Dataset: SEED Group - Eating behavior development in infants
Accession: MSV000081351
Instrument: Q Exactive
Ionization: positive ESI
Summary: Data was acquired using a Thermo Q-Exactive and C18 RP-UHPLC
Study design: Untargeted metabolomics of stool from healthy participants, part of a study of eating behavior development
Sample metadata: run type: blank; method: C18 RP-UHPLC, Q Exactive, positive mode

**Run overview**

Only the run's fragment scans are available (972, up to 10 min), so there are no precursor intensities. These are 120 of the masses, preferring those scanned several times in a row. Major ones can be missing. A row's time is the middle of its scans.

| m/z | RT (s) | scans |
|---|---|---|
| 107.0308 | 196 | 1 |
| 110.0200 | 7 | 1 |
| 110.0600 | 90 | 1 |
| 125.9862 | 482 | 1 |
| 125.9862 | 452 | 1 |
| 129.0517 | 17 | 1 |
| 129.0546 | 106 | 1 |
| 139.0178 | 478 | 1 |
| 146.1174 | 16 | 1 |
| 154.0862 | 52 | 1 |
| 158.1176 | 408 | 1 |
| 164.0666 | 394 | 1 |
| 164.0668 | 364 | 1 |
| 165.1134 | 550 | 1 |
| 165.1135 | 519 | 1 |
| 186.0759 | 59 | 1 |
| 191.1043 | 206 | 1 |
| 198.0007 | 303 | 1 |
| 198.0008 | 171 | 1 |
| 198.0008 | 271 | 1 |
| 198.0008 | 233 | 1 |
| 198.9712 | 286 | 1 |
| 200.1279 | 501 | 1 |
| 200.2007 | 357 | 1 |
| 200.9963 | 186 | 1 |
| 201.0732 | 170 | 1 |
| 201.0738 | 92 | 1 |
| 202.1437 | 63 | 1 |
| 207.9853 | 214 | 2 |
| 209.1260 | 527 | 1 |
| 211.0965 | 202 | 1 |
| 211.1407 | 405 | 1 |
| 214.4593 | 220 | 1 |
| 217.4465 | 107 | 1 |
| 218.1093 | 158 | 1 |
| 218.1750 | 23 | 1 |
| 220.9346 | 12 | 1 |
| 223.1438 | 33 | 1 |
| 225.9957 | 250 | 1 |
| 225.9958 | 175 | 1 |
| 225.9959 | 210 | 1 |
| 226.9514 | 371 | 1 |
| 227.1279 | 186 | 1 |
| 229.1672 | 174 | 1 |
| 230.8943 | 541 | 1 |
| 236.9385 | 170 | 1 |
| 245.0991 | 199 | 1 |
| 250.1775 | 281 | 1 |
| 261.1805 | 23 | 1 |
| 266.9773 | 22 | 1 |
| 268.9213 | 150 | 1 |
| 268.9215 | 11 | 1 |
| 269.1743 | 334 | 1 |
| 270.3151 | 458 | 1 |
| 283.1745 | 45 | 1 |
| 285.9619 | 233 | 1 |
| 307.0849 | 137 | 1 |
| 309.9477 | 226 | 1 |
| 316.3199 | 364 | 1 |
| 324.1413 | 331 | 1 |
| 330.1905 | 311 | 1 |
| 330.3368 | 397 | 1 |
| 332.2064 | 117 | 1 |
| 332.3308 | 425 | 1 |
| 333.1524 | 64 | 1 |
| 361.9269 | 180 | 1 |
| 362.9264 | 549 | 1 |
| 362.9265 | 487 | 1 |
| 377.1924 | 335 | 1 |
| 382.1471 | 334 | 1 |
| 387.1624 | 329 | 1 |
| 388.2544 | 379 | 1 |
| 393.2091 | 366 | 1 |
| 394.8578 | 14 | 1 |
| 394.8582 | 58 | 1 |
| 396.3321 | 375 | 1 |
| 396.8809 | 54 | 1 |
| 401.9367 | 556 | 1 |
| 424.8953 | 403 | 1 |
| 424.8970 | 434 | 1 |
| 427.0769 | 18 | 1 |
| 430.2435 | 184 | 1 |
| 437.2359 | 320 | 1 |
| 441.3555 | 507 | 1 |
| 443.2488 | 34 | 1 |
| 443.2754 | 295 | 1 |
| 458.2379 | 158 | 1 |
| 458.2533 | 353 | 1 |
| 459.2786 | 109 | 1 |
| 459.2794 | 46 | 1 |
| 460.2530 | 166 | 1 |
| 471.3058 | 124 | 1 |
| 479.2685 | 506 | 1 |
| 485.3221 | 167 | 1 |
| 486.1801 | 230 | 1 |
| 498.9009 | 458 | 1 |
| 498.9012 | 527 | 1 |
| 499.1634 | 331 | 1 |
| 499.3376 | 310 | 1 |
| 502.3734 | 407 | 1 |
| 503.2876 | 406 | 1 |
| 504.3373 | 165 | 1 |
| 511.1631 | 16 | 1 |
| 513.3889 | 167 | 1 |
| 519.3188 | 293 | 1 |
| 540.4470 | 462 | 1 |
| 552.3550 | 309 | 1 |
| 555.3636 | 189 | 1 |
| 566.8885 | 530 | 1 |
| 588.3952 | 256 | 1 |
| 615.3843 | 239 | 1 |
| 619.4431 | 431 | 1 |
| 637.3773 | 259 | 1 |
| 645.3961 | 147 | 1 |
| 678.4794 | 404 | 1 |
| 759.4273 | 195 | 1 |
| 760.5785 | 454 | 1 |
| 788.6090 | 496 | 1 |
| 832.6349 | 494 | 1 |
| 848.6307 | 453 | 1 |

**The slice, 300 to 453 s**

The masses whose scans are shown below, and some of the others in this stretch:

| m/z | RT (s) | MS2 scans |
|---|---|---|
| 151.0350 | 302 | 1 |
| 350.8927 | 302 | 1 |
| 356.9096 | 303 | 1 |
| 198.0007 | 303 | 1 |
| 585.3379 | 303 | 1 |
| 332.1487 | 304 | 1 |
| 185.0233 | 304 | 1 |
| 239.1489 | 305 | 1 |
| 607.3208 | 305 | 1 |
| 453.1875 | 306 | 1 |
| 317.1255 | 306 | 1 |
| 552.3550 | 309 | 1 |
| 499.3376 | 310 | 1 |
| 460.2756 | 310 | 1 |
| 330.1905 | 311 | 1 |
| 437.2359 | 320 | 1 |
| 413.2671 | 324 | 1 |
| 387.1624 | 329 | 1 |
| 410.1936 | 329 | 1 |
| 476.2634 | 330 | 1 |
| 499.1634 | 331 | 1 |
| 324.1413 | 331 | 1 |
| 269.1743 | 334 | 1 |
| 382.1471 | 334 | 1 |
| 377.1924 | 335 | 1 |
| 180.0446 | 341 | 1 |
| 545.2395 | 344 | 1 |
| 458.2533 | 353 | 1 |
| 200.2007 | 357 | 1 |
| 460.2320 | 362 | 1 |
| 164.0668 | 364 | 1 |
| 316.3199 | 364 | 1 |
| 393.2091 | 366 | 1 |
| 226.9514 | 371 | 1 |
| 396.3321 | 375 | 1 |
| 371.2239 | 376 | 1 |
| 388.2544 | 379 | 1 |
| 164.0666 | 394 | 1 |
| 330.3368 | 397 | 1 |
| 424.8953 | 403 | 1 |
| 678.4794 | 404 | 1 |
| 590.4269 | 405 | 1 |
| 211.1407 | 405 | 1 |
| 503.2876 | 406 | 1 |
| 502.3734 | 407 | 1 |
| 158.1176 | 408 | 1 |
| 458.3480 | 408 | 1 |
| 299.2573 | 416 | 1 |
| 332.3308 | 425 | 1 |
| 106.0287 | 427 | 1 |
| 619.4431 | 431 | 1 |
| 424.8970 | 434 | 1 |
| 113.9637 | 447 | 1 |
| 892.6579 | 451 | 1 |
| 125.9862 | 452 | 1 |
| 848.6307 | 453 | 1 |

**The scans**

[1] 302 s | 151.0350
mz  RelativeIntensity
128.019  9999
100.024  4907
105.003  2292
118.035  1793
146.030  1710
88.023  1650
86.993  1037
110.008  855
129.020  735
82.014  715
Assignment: Probably not a sample metabolite as such: magnesium adduct ion, MgC5H7N2O2+. A better scan would help confirm this.

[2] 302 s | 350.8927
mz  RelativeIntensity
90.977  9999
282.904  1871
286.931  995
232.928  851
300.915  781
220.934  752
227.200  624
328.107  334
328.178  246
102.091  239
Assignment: Reads as inorganic or metal-containing ion.

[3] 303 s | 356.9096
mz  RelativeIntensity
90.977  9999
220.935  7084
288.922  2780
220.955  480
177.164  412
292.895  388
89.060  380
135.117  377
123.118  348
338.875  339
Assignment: Reads as inorganic or metal-containing ion. A better scan would help confirm this.

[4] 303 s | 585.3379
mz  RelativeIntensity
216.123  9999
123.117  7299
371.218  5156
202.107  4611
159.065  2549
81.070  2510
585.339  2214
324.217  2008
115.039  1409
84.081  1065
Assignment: Ion formula probably C29H49N2O10+.

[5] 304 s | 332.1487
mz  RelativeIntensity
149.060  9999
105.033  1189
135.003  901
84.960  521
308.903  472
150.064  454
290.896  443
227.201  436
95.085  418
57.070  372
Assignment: [M+NH4]+ of C18H18O5; probably Diethylene glycol dibenzoate, O=C(OCCOCCOC(=O)c1ccccc1)c1ccccc1 or a near isomer.
Structure candidates for C18H18O5 [M+NH4]+, most likely first: 0.39 Diethylene glycol dibenzoate, O=C(OCCOCCOC(=O)c1ccccc1)c1ccccc1 | 0.61 none of these

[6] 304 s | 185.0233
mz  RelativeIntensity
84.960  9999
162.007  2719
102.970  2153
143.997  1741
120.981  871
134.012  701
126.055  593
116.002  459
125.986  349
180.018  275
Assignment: Probably not a sample metabolite as such: calcium adduct ion, CaC5H9N2O3+.

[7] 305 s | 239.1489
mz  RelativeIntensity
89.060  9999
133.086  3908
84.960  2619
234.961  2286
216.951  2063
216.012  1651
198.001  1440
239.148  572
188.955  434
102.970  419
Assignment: [M+H]+ of C10H22O6, probably pentaethylene glycol, OCCOCCOCCOCCOCCO. Class: Organooxygen compounds.
Structure candidates for C10H22O6 [M+H]+, most likely first: 0.87 pentaethylene glycol, OCCOCCOCCOCCOCCO | 0.13 none of these

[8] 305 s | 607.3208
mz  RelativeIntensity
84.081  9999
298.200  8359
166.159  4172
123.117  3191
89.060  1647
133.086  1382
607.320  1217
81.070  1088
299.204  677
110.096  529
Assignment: By mass alone: 166.159 C11H20N+, 123.117 C9H15+, 89.060 C4H9O2+, 84.081 C5H10N+, 81.070 C6H9+. Commonly read as 89.060 (polyethylene glycol unit), 84.081 (lysine or pipecolate immonium), though other structures fit. No confident formula. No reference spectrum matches.

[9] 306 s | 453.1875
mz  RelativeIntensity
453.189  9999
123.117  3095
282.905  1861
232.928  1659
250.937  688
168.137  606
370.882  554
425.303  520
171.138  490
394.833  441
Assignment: Ion formula probably C24H30NaO7+. Another ion of the same compound would help confirm this.

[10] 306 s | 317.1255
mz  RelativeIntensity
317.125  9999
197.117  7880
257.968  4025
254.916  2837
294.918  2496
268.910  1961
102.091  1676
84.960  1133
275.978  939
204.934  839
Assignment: By mass alone: 102.091 C5H12NO+. No confident formula. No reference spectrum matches.

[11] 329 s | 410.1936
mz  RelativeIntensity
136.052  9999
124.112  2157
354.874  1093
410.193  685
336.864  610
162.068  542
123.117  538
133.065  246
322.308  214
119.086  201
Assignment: By mass alone: 124.112 C8H14N+, 123.117 C9H15+. No confident formula. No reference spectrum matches.

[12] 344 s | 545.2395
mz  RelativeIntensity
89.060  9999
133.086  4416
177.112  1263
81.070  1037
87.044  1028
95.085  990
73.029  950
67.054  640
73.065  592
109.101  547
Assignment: By mass alone: 95.085 C7H11+, 89.060 C4H9O2+, 87.044 C4H7O2+, 81.070 C6H9+, 73.029 C3H5O2+. Commonly read as 89.060 (polyethylene glycol unit), though other structures fit. Formula candidates: C29H37O10+ 0.53. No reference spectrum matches.

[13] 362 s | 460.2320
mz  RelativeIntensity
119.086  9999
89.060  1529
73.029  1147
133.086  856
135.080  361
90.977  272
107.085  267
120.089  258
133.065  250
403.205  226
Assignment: Ion formula probably C25H34NO7+.

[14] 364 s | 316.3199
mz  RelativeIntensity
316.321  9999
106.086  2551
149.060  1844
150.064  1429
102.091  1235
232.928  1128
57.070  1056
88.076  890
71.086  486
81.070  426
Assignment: Ion formula probably C19H42NO2+. A better scan would help confirm this.
Structure candidates, most likely first: 0.18 FA 19:0, CCCCCCCCCCCCCCCCCCC(=O)O as [M+NH4]+ | 0.16 2-[2-hydroxyethyl(pentadecyl)amino]ethanol, CCCCCCCCCCCCCCCN(CCO)CCO as [M+H]+ | 0.14 Methyl stearate, CCCCCCCCCCCCCCCCCC(=O)OC as [M+NH4]+ | 0.52 none of these

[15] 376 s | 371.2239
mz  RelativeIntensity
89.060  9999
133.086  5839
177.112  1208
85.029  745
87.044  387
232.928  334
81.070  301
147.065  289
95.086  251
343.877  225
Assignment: By mass alone: 89.060 C4H9O2+, 85.029 C4H5O2+. Commonly read as 89.060 (polyethylene glycol unit), though other structures fit. Formula candidates: C20H35O4S+ 0.09. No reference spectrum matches.

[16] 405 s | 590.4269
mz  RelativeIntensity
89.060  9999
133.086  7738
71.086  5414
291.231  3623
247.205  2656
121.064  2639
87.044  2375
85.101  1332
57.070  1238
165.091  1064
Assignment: C31H60NO9+; most likely C31H56O9 as [M+NH4]+. No structure assigned.
Structure candidates for C31H56O9 [M+NH4]+, most likely first: 0.42 CCCCCCCCCc1ccc(OCCOCCOCCOCCOCCOCCOCCOCCO)cc1 | 0.07 CCCCCCC(C)(C)c1ccc(OCCOCCOCCOCCOCCOCCOCCOCCO)cc1 | 0.03 CCC(C)CCC(CC)c1ccc(OCCOCCOCCOCCOCCOCCOCCOCCO)cc1 | 0.48 none of these

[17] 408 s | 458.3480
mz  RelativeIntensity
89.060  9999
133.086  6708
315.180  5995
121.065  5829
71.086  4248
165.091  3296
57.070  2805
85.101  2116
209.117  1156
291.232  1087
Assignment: Ion formula C25H48NO6+; adduct and structure open.

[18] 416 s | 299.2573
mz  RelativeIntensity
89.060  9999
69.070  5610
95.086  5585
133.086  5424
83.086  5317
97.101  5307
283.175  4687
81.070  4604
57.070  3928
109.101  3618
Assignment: Level 3: related to FOH 18:2, with +O2 (+31.9898 Da). (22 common, 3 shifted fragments) That gives C18H34O3 ([M+H]+). The link is tentative.

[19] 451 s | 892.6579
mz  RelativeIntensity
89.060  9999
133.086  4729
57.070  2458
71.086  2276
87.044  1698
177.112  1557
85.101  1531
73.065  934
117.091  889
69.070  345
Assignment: C44H94NO16+; most likely C44H90O16 as [M+NH4]+. No structure assigned. Class: Organooxygen compounds.

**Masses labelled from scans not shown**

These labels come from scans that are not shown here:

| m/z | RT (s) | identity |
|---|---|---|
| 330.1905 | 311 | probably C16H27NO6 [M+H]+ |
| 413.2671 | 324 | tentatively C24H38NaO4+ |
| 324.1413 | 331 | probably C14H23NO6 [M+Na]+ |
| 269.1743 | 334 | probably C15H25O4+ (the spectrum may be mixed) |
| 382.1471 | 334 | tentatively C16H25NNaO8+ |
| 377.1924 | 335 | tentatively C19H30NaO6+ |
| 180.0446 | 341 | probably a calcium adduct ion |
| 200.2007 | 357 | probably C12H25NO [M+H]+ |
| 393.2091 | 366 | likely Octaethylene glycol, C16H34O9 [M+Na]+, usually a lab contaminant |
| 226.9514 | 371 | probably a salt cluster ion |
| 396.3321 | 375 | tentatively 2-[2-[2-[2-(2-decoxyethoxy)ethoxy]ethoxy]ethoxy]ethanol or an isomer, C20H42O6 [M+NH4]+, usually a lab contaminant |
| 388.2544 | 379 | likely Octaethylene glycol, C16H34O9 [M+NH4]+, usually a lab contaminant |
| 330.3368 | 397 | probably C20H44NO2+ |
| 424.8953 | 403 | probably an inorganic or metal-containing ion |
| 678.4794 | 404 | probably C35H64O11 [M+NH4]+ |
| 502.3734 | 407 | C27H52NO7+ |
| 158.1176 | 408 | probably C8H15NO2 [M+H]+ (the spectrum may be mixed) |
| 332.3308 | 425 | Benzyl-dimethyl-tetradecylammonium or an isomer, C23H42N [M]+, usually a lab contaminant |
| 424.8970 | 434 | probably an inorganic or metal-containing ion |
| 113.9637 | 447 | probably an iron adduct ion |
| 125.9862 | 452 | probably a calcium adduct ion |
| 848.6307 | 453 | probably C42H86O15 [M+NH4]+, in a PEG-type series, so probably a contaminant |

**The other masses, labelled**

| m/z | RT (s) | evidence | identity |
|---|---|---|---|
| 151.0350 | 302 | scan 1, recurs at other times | probably a magnesium adduct ion (perhaps background, or a peak's tail) |
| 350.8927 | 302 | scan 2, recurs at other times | probably an inorganic or metal-containing ion (perhaps background, or a peak's tail) |
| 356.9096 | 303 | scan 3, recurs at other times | probably an inorganic or metal-containing ion (perhaps background, or a peak's tail) |
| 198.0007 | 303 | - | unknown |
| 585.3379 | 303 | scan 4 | tentatively C29H49N2O10+ |
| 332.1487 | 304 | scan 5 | likely Diethylene glycol dibenzoate or an isomer, C18H18O5 [M+NH4]+, usually a lab contaminant |
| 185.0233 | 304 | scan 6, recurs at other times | probably a calcium adduct ion (perhaps background, or a peak's tail) |
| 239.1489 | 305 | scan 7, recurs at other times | likely pentaethylene glycol, C10H22O6 [M+H]+, usually a lab contaminant (perhaps background, or a peak's tail) |
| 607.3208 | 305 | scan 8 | unknown |
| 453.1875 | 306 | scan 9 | tentatively C24H30NaO7+ |
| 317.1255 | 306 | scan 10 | unknown |
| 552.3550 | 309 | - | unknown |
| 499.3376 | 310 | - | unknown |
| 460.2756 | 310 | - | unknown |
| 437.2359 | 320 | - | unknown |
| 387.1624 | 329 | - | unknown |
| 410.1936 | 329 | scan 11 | unknown |
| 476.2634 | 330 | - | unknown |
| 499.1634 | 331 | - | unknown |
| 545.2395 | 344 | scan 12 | unknown |
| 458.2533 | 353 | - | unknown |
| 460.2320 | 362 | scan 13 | tentatively C25H34NO7+ |
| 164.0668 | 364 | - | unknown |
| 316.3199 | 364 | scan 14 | tentatively C19H42NO2+ |
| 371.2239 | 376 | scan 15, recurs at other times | unknown (perhaps background, or a peak's tail) |
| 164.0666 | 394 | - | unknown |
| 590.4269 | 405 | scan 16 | probably C31H56O9 [M+NH4]+ |
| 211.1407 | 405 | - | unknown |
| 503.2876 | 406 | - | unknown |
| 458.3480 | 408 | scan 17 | C25H48NO6+ |
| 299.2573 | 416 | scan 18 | probably C18H34O3 [M+H]+ |
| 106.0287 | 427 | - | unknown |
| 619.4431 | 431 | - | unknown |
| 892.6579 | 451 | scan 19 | probably C44H90O16 [M+NH4]+, in a PEG-type series, so probably a contaminant |